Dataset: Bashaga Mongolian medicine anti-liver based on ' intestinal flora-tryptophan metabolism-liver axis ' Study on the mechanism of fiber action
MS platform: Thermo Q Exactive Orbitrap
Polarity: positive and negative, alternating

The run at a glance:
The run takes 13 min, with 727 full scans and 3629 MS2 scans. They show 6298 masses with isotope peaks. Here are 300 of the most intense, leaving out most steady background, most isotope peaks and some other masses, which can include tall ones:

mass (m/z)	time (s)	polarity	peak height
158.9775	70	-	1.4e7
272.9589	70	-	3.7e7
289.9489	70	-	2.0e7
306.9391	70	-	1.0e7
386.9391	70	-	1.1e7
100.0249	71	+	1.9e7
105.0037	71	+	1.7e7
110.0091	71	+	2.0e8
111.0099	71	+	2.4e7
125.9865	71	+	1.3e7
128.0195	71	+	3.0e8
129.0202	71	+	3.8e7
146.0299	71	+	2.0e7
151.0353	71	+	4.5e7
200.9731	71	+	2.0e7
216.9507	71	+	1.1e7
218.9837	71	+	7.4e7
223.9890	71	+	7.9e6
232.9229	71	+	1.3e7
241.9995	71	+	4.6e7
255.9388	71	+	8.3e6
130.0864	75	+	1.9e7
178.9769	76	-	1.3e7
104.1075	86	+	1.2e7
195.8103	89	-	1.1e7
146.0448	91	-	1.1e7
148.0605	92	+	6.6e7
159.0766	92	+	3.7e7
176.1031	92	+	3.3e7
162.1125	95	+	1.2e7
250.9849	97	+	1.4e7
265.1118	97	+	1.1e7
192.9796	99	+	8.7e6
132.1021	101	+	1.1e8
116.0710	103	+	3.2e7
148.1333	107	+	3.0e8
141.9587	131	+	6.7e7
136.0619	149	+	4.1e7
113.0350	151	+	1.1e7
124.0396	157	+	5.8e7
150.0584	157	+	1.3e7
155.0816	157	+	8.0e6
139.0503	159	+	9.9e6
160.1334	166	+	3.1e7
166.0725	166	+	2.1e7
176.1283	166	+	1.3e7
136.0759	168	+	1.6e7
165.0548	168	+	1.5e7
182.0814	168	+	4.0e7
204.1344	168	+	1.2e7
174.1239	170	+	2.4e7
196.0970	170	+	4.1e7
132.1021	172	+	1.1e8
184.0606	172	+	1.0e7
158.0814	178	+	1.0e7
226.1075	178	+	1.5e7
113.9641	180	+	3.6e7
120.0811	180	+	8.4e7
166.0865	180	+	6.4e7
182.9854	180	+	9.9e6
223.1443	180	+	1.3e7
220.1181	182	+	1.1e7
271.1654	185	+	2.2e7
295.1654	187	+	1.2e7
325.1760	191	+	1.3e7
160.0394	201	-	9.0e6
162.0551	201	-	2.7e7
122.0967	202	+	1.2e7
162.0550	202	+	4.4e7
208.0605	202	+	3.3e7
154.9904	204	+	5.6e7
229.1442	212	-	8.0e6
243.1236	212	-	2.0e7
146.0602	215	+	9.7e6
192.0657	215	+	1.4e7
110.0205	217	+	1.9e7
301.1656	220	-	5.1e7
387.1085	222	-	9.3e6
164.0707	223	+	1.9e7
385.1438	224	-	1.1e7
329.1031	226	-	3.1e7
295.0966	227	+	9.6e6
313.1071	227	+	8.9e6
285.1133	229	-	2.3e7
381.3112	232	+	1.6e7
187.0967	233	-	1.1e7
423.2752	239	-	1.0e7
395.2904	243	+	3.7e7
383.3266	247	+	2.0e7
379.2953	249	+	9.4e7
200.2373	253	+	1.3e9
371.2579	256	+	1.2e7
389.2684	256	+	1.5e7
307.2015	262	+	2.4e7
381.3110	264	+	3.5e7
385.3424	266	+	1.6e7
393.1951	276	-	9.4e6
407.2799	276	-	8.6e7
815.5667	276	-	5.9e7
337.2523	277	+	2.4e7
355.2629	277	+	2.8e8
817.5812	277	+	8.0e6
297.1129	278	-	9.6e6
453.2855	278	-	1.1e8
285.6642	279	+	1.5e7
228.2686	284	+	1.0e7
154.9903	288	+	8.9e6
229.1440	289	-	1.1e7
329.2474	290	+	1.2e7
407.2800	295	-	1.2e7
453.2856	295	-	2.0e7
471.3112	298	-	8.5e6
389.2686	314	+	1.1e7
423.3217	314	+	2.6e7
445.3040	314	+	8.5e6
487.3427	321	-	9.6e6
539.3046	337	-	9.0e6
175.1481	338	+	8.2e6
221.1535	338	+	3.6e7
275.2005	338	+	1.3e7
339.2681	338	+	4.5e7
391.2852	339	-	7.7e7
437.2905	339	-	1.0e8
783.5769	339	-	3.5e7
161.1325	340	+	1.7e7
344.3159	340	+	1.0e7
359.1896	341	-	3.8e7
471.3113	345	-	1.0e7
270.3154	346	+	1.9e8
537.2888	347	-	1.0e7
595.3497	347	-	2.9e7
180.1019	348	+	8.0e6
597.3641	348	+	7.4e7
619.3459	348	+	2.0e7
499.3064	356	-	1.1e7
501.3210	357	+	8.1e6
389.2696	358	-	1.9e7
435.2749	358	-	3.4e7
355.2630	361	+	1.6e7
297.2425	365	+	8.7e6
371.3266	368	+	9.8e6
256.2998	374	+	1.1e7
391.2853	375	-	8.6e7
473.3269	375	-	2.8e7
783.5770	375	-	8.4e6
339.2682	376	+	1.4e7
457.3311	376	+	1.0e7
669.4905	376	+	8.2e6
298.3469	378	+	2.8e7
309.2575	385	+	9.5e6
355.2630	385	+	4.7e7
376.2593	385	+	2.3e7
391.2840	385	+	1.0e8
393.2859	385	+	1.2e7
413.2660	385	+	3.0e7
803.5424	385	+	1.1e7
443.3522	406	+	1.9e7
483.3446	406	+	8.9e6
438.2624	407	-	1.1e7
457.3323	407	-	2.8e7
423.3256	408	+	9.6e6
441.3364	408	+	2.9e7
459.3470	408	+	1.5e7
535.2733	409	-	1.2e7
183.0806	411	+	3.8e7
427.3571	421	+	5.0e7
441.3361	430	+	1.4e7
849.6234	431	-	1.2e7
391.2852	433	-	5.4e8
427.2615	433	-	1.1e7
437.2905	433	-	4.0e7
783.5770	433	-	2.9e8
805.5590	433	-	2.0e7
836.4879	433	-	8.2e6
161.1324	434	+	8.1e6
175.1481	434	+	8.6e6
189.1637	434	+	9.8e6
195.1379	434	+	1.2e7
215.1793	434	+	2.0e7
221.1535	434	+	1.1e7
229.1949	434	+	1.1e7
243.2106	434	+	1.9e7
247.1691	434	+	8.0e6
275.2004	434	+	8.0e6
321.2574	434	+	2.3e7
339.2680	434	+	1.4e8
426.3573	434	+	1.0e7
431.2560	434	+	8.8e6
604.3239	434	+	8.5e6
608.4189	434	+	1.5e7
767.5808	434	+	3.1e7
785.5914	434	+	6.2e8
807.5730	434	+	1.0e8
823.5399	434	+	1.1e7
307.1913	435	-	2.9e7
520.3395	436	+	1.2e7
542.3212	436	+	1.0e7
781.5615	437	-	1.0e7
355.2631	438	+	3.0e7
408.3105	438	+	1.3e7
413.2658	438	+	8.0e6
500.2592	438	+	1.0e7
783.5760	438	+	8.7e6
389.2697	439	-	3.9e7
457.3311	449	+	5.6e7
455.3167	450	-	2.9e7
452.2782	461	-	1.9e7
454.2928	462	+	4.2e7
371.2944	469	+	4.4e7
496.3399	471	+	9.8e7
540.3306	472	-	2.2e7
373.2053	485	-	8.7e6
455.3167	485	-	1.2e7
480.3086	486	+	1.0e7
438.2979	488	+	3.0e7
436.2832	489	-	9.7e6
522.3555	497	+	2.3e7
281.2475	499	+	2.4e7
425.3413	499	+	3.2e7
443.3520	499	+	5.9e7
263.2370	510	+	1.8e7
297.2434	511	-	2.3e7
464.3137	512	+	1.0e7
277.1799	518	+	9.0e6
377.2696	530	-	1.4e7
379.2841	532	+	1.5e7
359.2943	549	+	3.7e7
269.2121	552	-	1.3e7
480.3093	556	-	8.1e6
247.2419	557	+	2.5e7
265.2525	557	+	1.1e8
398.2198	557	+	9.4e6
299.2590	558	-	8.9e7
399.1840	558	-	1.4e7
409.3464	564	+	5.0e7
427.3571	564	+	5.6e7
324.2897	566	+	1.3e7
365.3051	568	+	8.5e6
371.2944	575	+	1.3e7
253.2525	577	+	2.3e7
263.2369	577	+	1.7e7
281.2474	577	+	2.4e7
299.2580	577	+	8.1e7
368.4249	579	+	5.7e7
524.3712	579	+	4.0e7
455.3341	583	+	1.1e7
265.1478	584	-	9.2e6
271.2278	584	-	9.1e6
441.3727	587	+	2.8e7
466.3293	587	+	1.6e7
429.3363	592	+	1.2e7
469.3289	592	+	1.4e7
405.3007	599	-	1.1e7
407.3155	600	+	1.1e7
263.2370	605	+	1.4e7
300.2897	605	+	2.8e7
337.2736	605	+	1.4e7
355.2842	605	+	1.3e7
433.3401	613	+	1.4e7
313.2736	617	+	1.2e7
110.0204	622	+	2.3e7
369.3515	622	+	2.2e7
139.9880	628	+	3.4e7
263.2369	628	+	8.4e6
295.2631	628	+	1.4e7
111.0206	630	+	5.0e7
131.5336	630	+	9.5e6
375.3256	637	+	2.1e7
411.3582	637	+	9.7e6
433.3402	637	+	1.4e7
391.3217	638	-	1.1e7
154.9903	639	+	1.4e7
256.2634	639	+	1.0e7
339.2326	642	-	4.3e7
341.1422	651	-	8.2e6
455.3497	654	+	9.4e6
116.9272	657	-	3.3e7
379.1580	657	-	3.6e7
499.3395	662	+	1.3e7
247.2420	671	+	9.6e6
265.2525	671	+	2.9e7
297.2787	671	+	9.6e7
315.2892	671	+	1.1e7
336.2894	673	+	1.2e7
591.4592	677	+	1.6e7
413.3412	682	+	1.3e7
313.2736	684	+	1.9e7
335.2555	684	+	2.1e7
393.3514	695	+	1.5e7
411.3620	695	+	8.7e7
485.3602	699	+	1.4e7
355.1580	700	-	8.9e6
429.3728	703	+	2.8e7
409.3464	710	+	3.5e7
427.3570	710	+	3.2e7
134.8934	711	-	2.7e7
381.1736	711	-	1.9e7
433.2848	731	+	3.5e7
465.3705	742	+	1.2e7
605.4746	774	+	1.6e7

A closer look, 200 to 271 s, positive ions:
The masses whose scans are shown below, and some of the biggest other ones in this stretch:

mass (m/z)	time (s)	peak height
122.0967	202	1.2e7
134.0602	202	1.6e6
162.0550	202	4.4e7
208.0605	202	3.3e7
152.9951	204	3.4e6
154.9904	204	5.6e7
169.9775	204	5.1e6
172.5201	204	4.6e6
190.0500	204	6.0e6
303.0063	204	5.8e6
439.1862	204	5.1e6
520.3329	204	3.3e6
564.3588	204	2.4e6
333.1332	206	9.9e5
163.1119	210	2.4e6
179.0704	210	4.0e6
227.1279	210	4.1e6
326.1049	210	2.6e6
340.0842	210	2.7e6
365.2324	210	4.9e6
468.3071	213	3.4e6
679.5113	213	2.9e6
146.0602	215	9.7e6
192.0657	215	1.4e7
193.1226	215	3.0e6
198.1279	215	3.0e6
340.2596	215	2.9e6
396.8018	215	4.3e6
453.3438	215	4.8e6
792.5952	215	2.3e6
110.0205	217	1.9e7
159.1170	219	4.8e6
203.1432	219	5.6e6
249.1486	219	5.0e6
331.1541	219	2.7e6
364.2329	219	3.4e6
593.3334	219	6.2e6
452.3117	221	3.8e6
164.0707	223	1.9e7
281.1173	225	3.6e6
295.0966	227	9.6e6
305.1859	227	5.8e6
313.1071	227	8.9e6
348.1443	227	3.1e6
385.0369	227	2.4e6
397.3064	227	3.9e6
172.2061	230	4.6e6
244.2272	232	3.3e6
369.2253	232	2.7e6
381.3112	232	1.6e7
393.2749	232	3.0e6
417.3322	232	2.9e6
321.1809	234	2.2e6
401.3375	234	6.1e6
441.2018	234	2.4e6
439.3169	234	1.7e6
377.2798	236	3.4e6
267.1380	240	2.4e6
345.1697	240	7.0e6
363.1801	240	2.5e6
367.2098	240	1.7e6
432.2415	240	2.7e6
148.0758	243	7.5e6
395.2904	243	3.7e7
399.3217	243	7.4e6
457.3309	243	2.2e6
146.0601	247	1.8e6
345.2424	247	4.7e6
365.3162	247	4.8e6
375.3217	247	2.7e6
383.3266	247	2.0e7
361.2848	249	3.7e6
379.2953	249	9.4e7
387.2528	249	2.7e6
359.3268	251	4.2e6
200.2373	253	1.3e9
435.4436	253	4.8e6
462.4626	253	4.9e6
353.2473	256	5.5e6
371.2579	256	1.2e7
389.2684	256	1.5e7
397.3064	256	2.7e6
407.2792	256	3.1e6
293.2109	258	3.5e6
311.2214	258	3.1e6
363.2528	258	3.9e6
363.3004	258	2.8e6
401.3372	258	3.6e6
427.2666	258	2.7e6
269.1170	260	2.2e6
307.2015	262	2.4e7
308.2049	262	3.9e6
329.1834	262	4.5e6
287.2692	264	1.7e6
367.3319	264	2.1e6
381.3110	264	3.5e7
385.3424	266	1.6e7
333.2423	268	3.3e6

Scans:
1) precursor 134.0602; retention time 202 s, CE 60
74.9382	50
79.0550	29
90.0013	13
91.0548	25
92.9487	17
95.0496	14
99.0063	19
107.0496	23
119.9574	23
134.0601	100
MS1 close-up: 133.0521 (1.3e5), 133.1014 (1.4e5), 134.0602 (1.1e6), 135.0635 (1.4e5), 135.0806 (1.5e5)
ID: Composition C8H8NO+; not identified further.

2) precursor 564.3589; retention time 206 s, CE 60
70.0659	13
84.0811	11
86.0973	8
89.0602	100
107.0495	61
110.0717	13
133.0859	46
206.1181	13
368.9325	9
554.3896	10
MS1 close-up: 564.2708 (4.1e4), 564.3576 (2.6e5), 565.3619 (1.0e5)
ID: Tentatively dodecaethylene glycol, OCCOCCOCCOCCOCCOCCOCCOCCOCCOCCOCCOCCO (C24H50O13, [M+NH4]+). (p = 0.70).
Peak formulas, by exact mass: m/z 206.1181 C12H16NO2+; m/z 133.0859 C6H13O3+; m/z 107.0495 C7H7O+; m/z 89.0602 C4H9O2+
Structure candidates for C24H50O13 [M+NH4]+, most likely first: dodecaethylene glycol, OCCOCCOCCOCCOCCOCCOCCOCCOCCOCCOCCOCCO: 0.70; something else: 0.30

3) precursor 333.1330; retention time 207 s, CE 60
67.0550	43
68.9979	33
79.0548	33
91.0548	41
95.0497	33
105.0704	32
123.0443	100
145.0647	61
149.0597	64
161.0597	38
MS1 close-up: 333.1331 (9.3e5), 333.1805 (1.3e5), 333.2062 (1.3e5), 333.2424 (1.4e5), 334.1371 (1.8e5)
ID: Low-mass fragments fit 123.0443 C7H7O2+, 105.0704 C8H9+, 95.0497 C6H7O+, 91.0548 C7H7+, 79.0548 C6H7+, 67.0550 C5H7+. No confident formula. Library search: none.

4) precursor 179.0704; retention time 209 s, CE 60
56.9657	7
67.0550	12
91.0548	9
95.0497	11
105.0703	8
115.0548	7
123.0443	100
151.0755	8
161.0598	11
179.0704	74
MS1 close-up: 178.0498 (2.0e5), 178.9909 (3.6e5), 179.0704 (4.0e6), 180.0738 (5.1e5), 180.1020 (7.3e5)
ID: C10H11O3+; most likely C10H10O3 as [M+H]+. No structure assigned. (p = 0.87).
Peak formulas, by exact mass: m/z 179.0704 precursor; m/z 161.0598 C10H9O2+ (H2O lost); m/z 151.0755 C9H11O2+ (CO lost); m/z 123.0443 C7H7O2+ (C3H4O lost); m/z 115.0548 C9H7+ (CH2O2 + H2O lost); m/z 105.0703 C8H9+ (C2H2O3 lost); m/z 95.0497 C6H7O+ (C4H4O2 lost); m/z 91.0548 C7H7+ (C3H4O3 lost); m/z 67.0550 C5H7+

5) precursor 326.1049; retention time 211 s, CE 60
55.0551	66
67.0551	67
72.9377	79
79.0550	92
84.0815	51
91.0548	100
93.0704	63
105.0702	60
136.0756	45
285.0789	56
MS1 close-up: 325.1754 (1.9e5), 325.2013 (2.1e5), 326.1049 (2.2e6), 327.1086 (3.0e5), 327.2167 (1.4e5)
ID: Low-mass fragments fit 105.0702 C8H9+, 93.0704 C7H9+, 91.0548 C7H7+, 84.0815 C5H10N+, 79.0550 C6H7+. No confident formula. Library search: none.

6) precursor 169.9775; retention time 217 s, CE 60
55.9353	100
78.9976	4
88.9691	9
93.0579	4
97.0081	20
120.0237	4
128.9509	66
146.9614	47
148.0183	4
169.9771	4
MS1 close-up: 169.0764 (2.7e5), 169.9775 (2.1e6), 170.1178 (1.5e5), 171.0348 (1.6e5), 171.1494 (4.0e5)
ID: Likely inorganic or metal-containing ion. (p = 0.80)

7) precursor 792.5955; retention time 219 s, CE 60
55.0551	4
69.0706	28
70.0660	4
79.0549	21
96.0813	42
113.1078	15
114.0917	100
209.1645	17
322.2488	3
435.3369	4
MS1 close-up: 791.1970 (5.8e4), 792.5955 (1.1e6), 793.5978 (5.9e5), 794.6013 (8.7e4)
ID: Ion formula probably C42H78N7O7+. (p = 0.54).
Peak formulas, by exact mass: m/z 209.1645 C10H19N5+•; m/z 114.0917 C6H12NO+; m/z 113.1078 C6H13N2+; m/z 96.0813 C6H10N+; m/z 79.0549 C6H7+; m/z 70.0660 C4H8N+; m/z 69.0706 C5H9+; m/z 55.0551 C4H7+
Structure candidates for C42H77N7O7 [M+H]+, most likely first: O=C1CCCCCNC(=O)CCCCCNC(=O)CCCCCNC(=O)CCCCCNC(=O)CCCCCNC(=O)CCCCCNC(=O)CCCCCN1: 0.38; something else: 0.62

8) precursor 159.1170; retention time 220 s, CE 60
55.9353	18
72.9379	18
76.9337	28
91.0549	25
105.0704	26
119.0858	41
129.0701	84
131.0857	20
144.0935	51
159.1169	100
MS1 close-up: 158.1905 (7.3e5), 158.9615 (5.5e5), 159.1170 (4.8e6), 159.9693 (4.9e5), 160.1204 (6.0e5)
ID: Ion formula probably C12H15+. (p = 0.88).
Peak formulas, by exact mass: m/z 159.1169 precursor; m/z 144.0935 C11H12+•; m/z 131.0857 C10H11+ (C2H4 lost); m/z 129.0701 C10H9+ (C2H6 lost); m/z 119.0858 C9H11+ (C3H4 lost); m/z 105.0704 C8H9+ (C4H6 lost); m/z 91.0549 C7H7+ (C5H8 lost)

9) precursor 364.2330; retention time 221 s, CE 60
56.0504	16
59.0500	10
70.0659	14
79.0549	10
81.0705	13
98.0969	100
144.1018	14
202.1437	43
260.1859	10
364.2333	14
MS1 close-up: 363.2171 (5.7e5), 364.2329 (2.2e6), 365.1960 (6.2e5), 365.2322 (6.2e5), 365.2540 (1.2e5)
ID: C17H34NO7+; most likely C17H33NO7 as [M+H]+. No structure assigned. (p = 0.82).
Peak formulas, by exact mass: m/z 364.2333 precursor; m/z 260.1859 C13H26NO4+; m/z 202.1437 C10H20NO3+; m/z 144.1018 C7H14NO2+; m/z 98.0969 C6H12N+; m/z 81.0705 C6H9+; m/z 79.0549 C6H7+; m/z 70.0659 C4H8N+; m/z 59.0500 C3H7O+; m/z 56.0504 C3H6N+

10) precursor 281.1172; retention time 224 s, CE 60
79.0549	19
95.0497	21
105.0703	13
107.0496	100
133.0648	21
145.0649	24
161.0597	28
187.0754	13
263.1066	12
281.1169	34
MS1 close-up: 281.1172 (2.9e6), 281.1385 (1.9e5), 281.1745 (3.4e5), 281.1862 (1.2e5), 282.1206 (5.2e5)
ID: C18H17O3+; most likely C18H16O3 as [M+H]+. No structure assigned. (p = 0.83).
Peak formulas, by exact mass: m/z 281.1169 precursor; m/z 187.0754 C12H11O2+ (C6H6O lost); m/z 161.0597 C10H9O2+; m/z 145.0649 C10H9O+; m/z 133.0648 C9H9O+; m/z 107.0496 C7H7O+; m/z 105.0703 C8H9+; m/z 95.0497 C6H7O+; m/z 79.0549 C6H7+

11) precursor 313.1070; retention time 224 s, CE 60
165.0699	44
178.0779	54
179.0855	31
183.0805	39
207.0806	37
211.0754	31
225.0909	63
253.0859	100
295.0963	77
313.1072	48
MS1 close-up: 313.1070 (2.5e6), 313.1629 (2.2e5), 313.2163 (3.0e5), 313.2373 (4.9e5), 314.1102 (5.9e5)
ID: Composition C18H17O5+; not identified further. (p = 0.99).
Peak formulas, by exact mass: m/z 313.1072 precursor; m/z 211.0754 C14H11O2+; m/z 207.0806 C15H11O+; m/z 183.0805 C13H11O+; m/z 179.0855 C14H11+; m/z 178.0779 C14H10+•; m/z 165.0699 C13H9+

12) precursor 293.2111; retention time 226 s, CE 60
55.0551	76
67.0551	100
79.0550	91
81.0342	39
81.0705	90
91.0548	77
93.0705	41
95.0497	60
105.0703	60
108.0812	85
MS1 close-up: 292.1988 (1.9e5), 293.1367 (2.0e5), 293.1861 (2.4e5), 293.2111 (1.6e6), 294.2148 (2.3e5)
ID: Low-mass fragments fit 105.0703 C8H9+, 95.0497 C6H7O+, 93.0705 C7H9+, 91.0548 C7H7+, 81.0705 C6H9+, 81.0342 C5H5O+, 79.0550 C6H7+. No confident formula. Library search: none.

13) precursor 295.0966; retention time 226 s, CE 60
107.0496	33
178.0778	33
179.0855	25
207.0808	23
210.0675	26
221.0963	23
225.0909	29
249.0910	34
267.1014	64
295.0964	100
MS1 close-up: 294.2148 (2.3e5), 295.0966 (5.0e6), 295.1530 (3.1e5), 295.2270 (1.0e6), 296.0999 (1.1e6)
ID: Composition C18H15O4+; not identified further. (p = 0.99).
Peak formulas, by exact mass: m/z 295.0964 precursor; m/z 221.0963 C16H13O+ (C2H2O3 lost); m/z 210.0675 C14H10O2+•; m/z 207.0808 C15H11O+ (C3H4O3 lost); m/z 179.0855 C14H11+; m/z 178.0778 C14H10+•; m/z 107.0496 C7H7O+

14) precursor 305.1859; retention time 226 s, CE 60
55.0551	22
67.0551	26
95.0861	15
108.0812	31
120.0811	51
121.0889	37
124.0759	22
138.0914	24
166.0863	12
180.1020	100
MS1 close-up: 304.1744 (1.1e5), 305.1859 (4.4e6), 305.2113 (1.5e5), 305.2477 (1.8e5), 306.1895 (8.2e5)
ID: Ion formula probably C17H25N2O3+. (p = 0.65).
Peak formulas, by exact mass: m/z 180.1020 C10H14NO2+; m/z 166.0863 C9H12NO2+; m/z 138.0914 C8H12NO+; m/z 124.0759 C7H10NO+; m/z 121.0889 C8H11N+•; m/z 120.0811 C8H10N+; m/z 108.0812 C7H10N+; m/z 95.0861 C7H11+; m/z 67.0551 C5H7+; m/z 55.0551 C4H7+

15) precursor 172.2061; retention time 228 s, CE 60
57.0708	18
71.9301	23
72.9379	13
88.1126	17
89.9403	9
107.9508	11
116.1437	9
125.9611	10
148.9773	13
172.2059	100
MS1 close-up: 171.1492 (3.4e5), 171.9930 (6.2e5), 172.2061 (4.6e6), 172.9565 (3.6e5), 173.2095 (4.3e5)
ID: Ion formula probably C11H26N+.

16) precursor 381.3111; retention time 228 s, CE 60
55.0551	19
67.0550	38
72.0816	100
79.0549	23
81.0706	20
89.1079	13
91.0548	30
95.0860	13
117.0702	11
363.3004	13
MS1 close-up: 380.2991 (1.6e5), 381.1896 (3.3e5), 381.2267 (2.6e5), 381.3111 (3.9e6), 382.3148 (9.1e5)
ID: C22H41N2O3+; most likely C22H40N2O3 as [M+H]+. No structure assigned. (p = 0.74).
Peak formulas, by exact mass: m/z 117.0702 C9H9+; m/z 95.0860 C7H11+; m/z 91.0548 C7H7+; m/z 89.1079 C4H13N2+; m/z 81.0706 C6H9+; m/z 79.0549 C6H7+; m/z 72.0816 C4H10N+; m/z 67.0550 C5H7+; m/z 55.0551 C4H7+

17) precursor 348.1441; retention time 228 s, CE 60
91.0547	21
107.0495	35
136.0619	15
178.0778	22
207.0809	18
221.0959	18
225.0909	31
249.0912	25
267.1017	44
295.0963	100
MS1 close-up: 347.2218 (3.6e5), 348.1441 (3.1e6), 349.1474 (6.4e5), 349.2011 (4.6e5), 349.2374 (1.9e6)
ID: C18H22NO6+; most likely C18H18O6 as [M+NH4]+. No structure assigned. (p = 0.95).
Peak formulas, by exact mass: m/z 249.0912 C17H13O2+; m/z 207.0809 C15H11O+; m/z 178.0778 C14H10+•; m/z 107.0495 C7H7O+; m/z 91.0547 C7H7+
Structure candidates for C18H18O6 [M+NH4]+, most likely first: 2,2-bis[(2-hydroxyphenyl)methyl]butanedioic acid, O=C(O)CC(Cc1ccccc1O)(Cc1ccccc1O)C(=O)O: 0.15; 2,2-bis(2-hydroxyphenyl)hexanedioic acid, O=C(O)CCCC(C(=O)O)(c1ccccc1O)c1ccccc1O: 0.06; 2,2-bis(3-hydroxyphenyl)hexanedioic acid, O=C(O)CCCC(C(=O)O)(c1cccc(O)c1)c1cccc(O)c1: 0.06; something else: 0.73

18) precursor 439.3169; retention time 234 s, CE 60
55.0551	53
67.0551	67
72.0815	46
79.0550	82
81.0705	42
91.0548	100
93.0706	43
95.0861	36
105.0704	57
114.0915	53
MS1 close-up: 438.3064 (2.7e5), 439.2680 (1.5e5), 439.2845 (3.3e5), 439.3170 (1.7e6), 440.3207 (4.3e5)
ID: Low-mass fragments fit 114.0915 C6H12NO+, 105.0704 C8H9+, 95.0861 C7H11+, 93.0706 C7H9+, 91.0548 C7H7+, 81.0705 C6H9+, 79.0550 C6H7+, 72.0815 C4H10N+. No confident formula. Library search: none.

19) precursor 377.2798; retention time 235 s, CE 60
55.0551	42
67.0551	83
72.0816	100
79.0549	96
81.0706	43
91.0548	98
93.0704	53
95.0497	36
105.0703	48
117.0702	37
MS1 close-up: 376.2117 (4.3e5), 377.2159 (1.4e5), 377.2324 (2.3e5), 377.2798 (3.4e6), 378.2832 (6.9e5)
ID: Ion formula probably C22H37N2O3+. The call may need more than this one scan. (p = 0.72).
Peak formulas, by exact mass: m/z 117.0702 C9H9+; m/z 105.0703 C8H9+; m/z 95.0497 C6H7O+; m/z 93.0704 C7H9+; m/z 91.0548 C7H7+; m/z 81.0706 C6H9+; m/z 79.0549 C6H7+; m/z 72.0816 C4H10N+; m/z 67.0551 C5H7+; m/z 55.0551 C4H7+

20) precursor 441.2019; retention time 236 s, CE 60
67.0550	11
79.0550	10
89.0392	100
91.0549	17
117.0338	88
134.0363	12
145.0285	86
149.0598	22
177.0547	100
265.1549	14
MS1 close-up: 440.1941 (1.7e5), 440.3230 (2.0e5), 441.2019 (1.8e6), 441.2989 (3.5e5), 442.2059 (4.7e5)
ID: [M+H]+ of C24H28N2O6, probably Diferuloyl putrescine, COc1cc(C=CC(=O)NCCCCNC(=O)C=Cc2ccc(O)c(OC)c2)ccc1O. (p = 0.81).
Peak formulas, by exact mass: m/z 265.1549 C14H21N2O3+ (*NCCCCNC(=O)C=Cc1ccc(O)c(OC)c1); m/z 177.0547 C10H9O3+ feruloyl acylium; m/z 149.0598 C9H9O2+ (*C=Cc1ccc(O)c(OC)c1); m/z 145.0285 C9H5O2+; m/z 134.0363 C8H6O2+•; m/z 117.0338 C8H5O+; m/z 91.0549 C7H7+ benzyl/tropylium; m/z 89.0392 C7H5+; m/z 79.0550 C6H7+; m/z 67.0550 C5H7+
Structure candidates for C24H28N2O6 [M+H]+, most likely first: Diferuloyl putrescine, COc1cc(C=CC(=O)NCCCCNC(=O)C=Cc2ccc(O)c(OC)c2)ccc1O: 0.81; something else: 0.19

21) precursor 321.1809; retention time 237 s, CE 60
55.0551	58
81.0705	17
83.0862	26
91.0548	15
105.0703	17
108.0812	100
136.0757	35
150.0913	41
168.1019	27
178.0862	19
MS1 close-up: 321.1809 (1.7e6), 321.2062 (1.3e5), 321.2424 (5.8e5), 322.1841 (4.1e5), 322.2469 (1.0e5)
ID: Ion formula probably C17H25N2O4+. (p = 0.65).
Peak formulas, by exact mass: m/z 178.0862 C10H12NO2+; m/z 168.1019 C9H14NO2+; m/z 150.0913 C9H12NO+; m/z 136.0757 C8H10NO+; m/z 108.0812 C7H10N+; m/z 105.0703 C8H9+; m/z 91.0548 C7H7+; m/z 83.0862 C6H11+; m/z 81.0705 C6H9+; m/z 55.0551 C4H7+

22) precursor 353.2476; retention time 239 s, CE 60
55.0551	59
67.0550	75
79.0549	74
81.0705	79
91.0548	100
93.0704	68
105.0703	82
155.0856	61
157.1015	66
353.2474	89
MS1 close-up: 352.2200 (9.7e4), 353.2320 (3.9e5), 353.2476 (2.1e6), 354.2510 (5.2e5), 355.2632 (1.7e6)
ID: Low-mass fragments fit 157.1015 C12H13+, 105.0703 C8H9+, 93.0704 C7H9+, 91.0548 C7H7+, 81.0705 C6H9+, 79.0549 C6H7+, 67.0550 C5H7+. No confident formula. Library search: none.

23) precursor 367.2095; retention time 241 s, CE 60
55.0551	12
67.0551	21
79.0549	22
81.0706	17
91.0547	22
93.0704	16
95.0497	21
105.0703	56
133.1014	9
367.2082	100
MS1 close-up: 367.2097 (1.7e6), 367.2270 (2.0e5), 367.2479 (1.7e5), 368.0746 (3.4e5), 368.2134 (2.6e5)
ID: Low-mass fragments fit 133.1014 C10H13+, 105.0703 C8H9+, 95.0497 C6H7O+, 93.0704 C7H9+, 91.0547 C7H7+, 81.0706 C6H9+, 79.0549 C6H7+. Formula candidates: C18H32NaO6+, score 0.27. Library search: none.

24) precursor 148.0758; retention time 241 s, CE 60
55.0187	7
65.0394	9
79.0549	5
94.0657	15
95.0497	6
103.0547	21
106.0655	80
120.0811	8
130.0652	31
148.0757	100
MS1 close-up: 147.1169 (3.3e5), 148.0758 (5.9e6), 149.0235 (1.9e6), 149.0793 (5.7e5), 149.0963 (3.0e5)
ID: [M+H]+ of C9H9NO, probably O=C1CCc2ccccc2N1. (p = 0.83).
Peak formulas, by exact mass: m/z 148.0757 precursor; m/z 130.0652 C9H8N+ (H2O lost); m/z 120.0811 C8H10N+ (CO lost); m/z 106.0655 C7H8N+ (C2H2O lost); m/z 103.0547 C8H7+ (CH3NO lost); m/z 95.0497 C6H7O+ (C3H3N lost); m/z 94.0657 C6H8N+ (C3H2O lost); m/z 79.0549 C6H7+ (C3H3NO lost); m/z 65.0394 C5H5+ (C4H5NO lost); m/z 55.0187 C3H3O+ (C6H7N lost)
Structure candidates for C9H9NO [M+H]+, most likely first: O=C1CCc2ccccc2N1: 0.83; something else: 0.17

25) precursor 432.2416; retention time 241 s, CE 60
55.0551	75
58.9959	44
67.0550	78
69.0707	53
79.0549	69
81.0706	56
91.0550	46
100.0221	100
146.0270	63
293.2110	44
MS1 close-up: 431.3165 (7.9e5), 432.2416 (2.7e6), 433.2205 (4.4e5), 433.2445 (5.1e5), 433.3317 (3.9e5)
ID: Low-mass fragments fit 91.0550 C7H7+, 81.0706 C6H9+, 79.0549 C6H7+, 67.0550 C5H7+. No confident formula. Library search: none.

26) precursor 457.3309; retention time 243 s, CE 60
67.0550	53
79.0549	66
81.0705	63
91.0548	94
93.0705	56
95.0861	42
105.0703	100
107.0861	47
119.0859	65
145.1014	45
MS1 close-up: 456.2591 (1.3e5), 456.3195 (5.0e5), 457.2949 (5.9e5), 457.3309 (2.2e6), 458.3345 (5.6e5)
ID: C29H45O4+; most likely C29H44O4 as [M+H]+. No structure assigned. (p = 0.88).
Peak formulas, by exact mass: m/z 145.1014 C11H13+; m/z 119.0859 C9H11+; m/z 107.0861 C8H11+; m/z 105.0703 C8H9+; m/z 95.0861 C7H11+; m/z 93.0705 C7H9+; m/z 91.0548 C7H7+; m/z 81.0705 C6H9+; m/z 79.0549 C6H7+; m/z 67.0550 C5H7+
Structure candidates for C29H44O4 [M+H]+, most likely first: 30-Norhederagenin, C=C1CCC2(C(=O)O)CCC3(C)C(=CCC4C5(C)CCC(O)C(C)(CO)C5CCC43C)C2C1: 0.09; CC1=C2C3=CCC4C5(C)CC(O)C(O)C(C)C5CCC4(C)C3(C)CCC2(C(=O)O)CCC1C: 0.04; something else: 0.87

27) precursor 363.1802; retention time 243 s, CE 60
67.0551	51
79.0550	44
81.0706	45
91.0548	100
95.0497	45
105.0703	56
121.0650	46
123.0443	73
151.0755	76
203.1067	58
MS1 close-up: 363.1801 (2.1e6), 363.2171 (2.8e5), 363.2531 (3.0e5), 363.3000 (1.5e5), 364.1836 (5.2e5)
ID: Low-mass fragments fit 123.0443 C7H7O2+, 121.0650 C8H9O+, 105.0703 C8H9+, 95.0497 C6H7O+, 91.0548 C7H7+, 81.0706 C6H9+, 79.0550 C6H7+. No confident formula. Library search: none.

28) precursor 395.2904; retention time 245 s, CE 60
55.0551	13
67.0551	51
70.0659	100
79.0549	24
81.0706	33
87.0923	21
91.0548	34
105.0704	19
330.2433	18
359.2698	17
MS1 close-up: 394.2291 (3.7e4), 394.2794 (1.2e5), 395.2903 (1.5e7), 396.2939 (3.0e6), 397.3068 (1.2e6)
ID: Ion formula probably C22H39N2O4+. (p = 0.69).
Peak formulas, by exact mass: m/z 105.0704 C8H9+; m/z 91.0548 C7H7+; m/z 87.0923 C4H11N2+; m/z 81.0706 C6H9+; m/z 79.0549 C6H7+; m/z 70.0659 C4H8N+; m/z 67.0551 C5H7+; m/z 55.0551 C4H7+

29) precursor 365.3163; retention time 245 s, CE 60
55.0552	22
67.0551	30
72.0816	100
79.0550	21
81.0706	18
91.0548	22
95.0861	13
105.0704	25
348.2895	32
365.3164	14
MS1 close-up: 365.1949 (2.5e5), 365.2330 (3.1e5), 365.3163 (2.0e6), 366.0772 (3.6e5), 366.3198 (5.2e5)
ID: A weak lead: FA 18:3;O amide of putrescine, C22H40N2O2, [M+H]+. (p = 0.81).
Peak formulas, by exact mass: m/z 365.3164 precursor; m/z 105.0704 C8H9+; m/z 95.0861 C7H11+; m/z 91.0548 C7H7+; m/z 81.0706 C6H9+; m/z 79.0550 C6H7+; m/z 72.0816 C4H10N+; m/z 67.0551 C5H7+; m/z 55.0552 C4H7+

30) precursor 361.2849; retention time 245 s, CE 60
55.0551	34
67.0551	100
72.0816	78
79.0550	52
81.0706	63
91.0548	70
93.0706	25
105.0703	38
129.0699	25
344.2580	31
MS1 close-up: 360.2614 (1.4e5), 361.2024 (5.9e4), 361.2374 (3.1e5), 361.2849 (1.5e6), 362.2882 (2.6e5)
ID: C22H37N2O2+; most likely C22H36N2O2 as [M+H]+. No structure assigned. (p = 0.81).
Peak formulas, by exact mass: m/z 129.0699 C10H9+; m/z 105.0703 C8H9+; m/z 93.0706 C7H9+; m/z 91.0548 C7H7+; m/z 81.0706 C6H9+; m/z 79.0550 C6H7+; m/z 72.0816 C4H10N+; m/z 67.0551 C5H7+; m/z 55.0551 C4H7+

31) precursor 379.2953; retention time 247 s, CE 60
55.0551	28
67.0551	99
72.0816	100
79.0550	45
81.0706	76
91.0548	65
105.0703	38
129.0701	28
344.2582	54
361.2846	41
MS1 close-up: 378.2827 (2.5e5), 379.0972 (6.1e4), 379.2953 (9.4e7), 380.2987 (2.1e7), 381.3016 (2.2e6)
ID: Ion formula probably C22H39N2O3+. Another ion of the same compound would help confirm this. (p = 0.77).
Peak formulas, by exact mass: m/z 129.0701 C10H9+; m/z 105.0703 C8H9+; m/z 91.0548 C7H7+; m/z 81.0706 C6H9+; m/z 79.0550 C6H7+; m/z 72.0816 C4H10N+; m/z 67.0551 C5H7+; m/z 55.0551 C4H7+

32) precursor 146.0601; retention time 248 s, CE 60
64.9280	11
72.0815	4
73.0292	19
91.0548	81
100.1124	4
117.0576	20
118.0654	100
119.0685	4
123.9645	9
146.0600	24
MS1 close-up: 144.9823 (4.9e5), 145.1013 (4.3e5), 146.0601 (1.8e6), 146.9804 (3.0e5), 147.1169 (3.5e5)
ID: Ion formula probably C9H8NO+. The call may need more than this one scan. (p = 0.76).
Peak formulas, by exact mass: m/z 146.0600 precursor; m/z 118.0654 C8H8N+ (CO lost); m/z 117.0576 C8H7N+•; m/z 91.0548 C7H7+ (C2HNO lost)

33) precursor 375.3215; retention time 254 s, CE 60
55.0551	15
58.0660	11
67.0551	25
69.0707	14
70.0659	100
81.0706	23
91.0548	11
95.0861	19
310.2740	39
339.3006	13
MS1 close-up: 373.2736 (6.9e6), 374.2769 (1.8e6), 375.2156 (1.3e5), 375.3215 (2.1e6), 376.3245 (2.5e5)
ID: C20H43N2O4+; most likely C20H42N2O4 as [M+H]+. No structure assigned. (p = 0.72).
Peak formulas, by exact mass: m/z 95.0861 C7H11+; m/z 91.0548 C7H7+; m/z 81.0706 C6H9+; m/z 70.0659 C4H8N+; m/z 69.0707 C5H9+; m/z 67.0551 C5H7+; m/z 58.0660 C3H8N+; m/z 55.0551 C4H7+

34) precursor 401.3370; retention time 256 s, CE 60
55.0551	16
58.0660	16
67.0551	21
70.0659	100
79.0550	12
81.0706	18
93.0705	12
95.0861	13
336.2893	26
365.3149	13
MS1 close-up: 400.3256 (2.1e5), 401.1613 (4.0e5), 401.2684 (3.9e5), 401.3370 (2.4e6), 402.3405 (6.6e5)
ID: Ion formula probably C22H45N2O4+. (p = 0.69).
Peak formulas, by exact mass: m/z 95.0861 C7H11+; m/z 93.0705 C7H9+; m/z 81.0706 C6H9+; m/z 79.0550 C6H7+; m/z 70.0659 C4H8N+; m/z 67.0551 C5H7+; m/z 58.0660 C3H8N+; m/z 55.0551 C4H7+

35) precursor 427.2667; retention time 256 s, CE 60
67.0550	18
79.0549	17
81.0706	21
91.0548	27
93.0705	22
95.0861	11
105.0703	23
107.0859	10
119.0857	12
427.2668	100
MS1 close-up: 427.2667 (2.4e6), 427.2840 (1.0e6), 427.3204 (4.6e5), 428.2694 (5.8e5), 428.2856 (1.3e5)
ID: Low-mass fragments fit 119.0857 C9H11+, 107.0859 C8H11+, 105.0703 C8H9+, 95.0861 C7H11+, 93.0705 C7H9+, 91.0548 C7H7+, 81.0706 C6H9+, 79.0549 C6H7+, 67.0550 C5H7+. Formula candidates: C21H40NaO7+, score 0.31. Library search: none.

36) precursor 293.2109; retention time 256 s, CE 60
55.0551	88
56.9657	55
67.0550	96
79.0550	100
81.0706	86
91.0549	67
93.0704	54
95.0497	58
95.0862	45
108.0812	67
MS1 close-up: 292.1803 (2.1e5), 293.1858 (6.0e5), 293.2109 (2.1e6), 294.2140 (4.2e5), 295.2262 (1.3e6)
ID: C18H29O3+; most likely C18H28O3 as [M+H]+. No structure assigned. (p = 0.70).
Peak formulas, by exact mass: m/z 95.0862 C7H11+; m/z 95.0497 C6H7O+; m/z 93.0704 C7H9+; m/z 91.0549 C7H7+; m/z 81.0706 C6H9+; m/z 79.0550 C6H7+; m/z 67.0550 C5H7+; m/z 55.0551 C4H7+

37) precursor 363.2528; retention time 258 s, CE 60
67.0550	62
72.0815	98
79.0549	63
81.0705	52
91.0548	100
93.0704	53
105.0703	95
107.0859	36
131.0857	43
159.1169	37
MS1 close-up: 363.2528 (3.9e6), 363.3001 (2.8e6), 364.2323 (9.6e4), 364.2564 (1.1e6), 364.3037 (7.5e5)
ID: Low-mass fragments fit 131.0857 C10H11+, 107.0859 C8H11+, 105.0703 C8H9+, 93.0704 C7H9+, 91.0548 C7H7+, 81.0705 C6H9+, 79.0549 C6H7+, 72.0815 C4H10N+, 67.0550 C5H7+. No confident formula. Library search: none.

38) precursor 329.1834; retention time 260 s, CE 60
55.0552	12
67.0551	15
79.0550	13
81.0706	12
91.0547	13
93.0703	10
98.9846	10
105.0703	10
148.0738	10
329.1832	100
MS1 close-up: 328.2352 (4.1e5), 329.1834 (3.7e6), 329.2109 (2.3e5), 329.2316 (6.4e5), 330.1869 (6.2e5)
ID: Low-mass fragments fit 105.0703 C8H9+, 93.0703 C7H9+, 91.0547 C7H7+, 81.0706 C6H9+, 79.0550 C6H7+. No confident formula. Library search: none.

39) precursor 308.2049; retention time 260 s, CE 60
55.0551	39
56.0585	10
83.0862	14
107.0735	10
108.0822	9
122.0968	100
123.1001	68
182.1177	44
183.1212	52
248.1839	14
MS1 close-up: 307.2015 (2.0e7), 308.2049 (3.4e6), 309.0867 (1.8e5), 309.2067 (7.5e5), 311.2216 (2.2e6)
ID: Precursor loses C2H4O2 to 248.1839. Low-mass fragments fit 122.0968 C8H12N+, 83.0862 C6H11+. No confident formula. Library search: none.

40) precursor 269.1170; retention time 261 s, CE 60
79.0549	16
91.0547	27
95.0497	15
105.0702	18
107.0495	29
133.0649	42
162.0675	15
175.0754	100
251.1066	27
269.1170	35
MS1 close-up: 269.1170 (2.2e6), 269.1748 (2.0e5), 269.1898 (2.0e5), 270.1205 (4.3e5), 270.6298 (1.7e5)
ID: Composition C17H17O3+; not identified further. (p = 1.00).
Peak formulas, by exact mass: m/z 269.1170 precursor; m/z 175.0754 C11H11O2+ (C6H6O lost); m/z 162.0675 C10H10O2+•; m/z 133.0649 C9H9O+; m/z 107.0495 C7H7O+; m/z 105.0702 C8H9+; m/z 95.0497 C6H7O+; m/z 91.0547 C7H7+; m/z 79.0549 C6H7+

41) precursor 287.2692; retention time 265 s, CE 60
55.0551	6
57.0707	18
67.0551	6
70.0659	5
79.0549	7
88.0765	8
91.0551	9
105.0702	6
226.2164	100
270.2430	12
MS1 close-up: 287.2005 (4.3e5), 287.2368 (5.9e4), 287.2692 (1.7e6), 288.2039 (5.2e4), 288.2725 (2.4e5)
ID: C16H35N2O2+; most likely C16H34N2O2 as [M+H]+. No structure assigned.

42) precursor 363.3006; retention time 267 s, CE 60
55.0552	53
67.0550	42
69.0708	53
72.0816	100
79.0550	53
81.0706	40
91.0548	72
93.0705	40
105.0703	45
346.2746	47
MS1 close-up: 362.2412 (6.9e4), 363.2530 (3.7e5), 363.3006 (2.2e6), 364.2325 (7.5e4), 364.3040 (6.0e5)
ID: Ion formula probably C22H39N2O2+. (p = 0.74).
Peak formulas, by exact mass: m/z 105.0703 C8H9+; m/z 93.0705 C7H9+; m/z 91.0548 C7H7+; m/z 81.0706 C6H9+; m/z 79.0550 C6H7+; m/z 72.0816 C4H10N+; m/z 69.0708 C5H9+; m/z 67.0550 C5H7+; m/z 55.0552 C4H7+

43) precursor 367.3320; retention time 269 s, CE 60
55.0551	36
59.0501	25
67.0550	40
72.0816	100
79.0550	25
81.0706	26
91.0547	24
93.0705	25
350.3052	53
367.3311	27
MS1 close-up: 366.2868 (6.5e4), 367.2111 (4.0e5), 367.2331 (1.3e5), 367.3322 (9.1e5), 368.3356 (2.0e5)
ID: C22H43N2O2+; most likely C22H42N2O2 as [M+H]+. No structure assigned. (p = 0.90).
Peak formulas, by exact mass: m/z 367.3311 precursor; m/z 93.0705 C7H9+; m/z 91.0547 C7H7+; m/z 81.0706 C6H9+; m/z 79.0550 C6H7+; m/z 72.0816 C4H10N+; m/z 67.0550 C5H7+; m/z 59.0501 C3H7O+; m/z 55.0551 C4H7+

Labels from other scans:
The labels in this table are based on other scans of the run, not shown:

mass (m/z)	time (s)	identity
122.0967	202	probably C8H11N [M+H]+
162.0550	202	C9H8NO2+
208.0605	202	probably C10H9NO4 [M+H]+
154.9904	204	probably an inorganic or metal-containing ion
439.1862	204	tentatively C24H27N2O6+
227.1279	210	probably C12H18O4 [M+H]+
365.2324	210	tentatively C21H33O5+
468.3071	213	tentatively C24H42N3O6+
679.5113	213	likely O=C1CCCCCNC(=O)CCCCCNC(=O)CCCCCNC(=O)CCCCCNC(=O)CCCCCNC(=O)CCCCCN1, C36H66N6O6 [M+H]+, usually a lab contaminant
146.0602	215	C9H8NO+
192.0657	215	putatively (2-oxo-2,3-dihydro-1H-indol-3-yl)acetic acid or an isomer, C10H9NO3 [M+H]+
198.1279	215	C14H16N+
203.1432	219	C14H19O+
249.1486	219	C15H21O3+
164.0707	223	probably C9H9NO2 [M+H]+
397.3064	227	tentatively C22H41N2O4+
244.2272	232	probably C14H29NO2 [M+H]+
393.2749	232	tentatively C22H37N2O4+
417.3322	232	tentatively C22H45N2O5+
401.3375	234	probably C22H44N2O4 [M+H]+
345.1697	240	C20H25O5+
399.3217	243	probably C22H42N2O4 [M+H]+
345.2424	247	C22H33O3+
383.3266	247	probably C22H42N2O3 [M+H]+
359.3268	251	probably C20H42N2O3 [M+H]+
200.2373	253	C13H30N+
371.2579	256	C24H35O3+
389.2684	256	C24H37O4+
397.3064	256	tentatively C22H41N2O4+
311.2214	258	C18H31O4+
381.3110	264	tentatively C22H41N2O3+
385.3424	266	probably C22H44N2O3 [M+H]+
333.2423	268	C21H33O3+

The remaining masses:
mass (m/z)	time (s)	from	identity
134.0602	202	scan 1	probably C8H8NO+
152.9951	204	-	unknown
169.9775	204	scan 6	probably an inorganic or metal-containing ion
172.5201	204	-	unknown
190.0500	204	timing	probably [M+H-H2O]+ of the molecule that gives 208.0605 (C10H9NO4)
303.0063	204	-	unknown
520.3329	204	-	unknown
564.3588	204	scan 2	tentatively dodecaethylene glycol, C24H50O13 [M+NH4]+, usually a lab contaminant
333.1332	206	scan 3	unknown
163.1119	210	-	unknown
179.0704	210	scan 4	probably C10H10O3 [M+H]+
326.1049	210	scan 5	unknown
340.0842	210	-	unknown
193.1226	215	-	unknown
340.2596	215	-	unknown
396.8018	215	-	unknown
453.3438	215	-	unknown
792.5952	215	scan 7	tentatively C42H78N7O7+
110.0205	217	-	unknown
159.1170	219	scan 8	tentatively C12H15+
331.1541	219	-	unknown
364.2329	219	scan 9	probably C17H33NO7 [M+H]+
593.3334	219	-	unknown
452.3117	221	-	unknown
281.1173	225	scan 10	probably C18H16O3 [M+H]+
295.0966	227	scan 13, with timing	probably [M+H-2H2O]+ of the molecule that gives 348.1443 (C18H18O6)
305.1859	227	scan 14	tentatively C17H25N2O3+
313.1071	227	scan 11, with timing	probably [M+H-H2O]+ of the molecule that gives 348.1443 (C18H18O6)
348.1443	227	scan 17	probably C18H18O6 [M+NH4]+
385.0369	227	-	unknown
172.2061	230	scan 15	tentatively C11H26N+
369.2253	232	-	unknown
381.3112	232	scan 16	probably C22H40N2O3 [M+H]+
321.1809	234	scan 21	tentatively C17H25N2O4+
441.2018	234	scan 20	likely Diferuloyl putrescine, C24H28N2O6 [M+H]+
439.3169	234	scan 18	unknown
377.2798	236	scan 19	tentatively C22H37N2O3+
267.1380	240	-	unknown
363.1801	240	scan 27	unknown
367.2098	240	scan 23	unknown
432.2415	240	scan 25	unknown
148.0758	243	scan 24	likely O=C1CCc2ccccc2N1, C9H9NO [M+H]+
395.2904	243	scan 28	tentatively C22H39N2O4+
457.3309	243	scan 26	probably C29H44O4 [M+H]+
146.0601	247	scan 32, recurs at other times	tentatively C9H8NO+ (perhaps background, or a peak's tail)
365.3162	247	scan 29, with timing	tentatively FA 18:3;O amide of putrescine, C22H40N2O2 [M+H]+, though it may just be [M+H-H2O]+ of the molecule that gives 383.3266 (C22H42N2O3)
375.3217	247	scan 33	probably C20H42N2O4 [M+H]+
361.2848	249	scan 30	probably C22H36N2O2 [M+H]+
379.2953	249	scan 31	tentatively C22H39N2O3+
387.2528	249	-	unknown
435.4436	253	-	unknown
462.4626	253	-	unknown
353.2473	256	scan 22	unknown
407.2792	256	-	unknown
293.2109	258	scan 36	probably C18H28O3 [M+H]+
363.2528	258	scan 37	unknown
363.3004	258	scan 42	tentatively C22H39N2O2+
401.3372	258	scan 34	tentatively C22H45N2O4+
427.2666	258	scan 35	unknown
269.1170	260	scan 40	C17H17O3+
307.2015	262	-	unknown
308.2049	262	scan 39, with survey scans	probably an isotope peak of 307.2015
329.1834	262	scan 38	unknown
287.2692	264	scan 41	probably C16H34N2O2 [M+H]+
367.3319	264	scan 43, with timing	probably [M+H-H2O]+ of the molecule that gives 385.3424 (C22H44N2O3)

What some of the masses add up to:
- At 202 s, 2 masses probably come from one molecule, C10H9NO4: 208.0605 [M+H]+ and 190.0500 [M+H-H2O]+.
- At 227 s, 3 masses probably come from one molecule, C18H18O6: 348.1443 [M+NH4]+, 313.1071 [M+H-H2O]+ and 295.0966 [M+H-2H2O]+.
- At 266 s, 2 masses probably come from one molecule, C22H44N2O3: 385.3424 [M+H]+ and 367.3319 [M+H-H2O]+.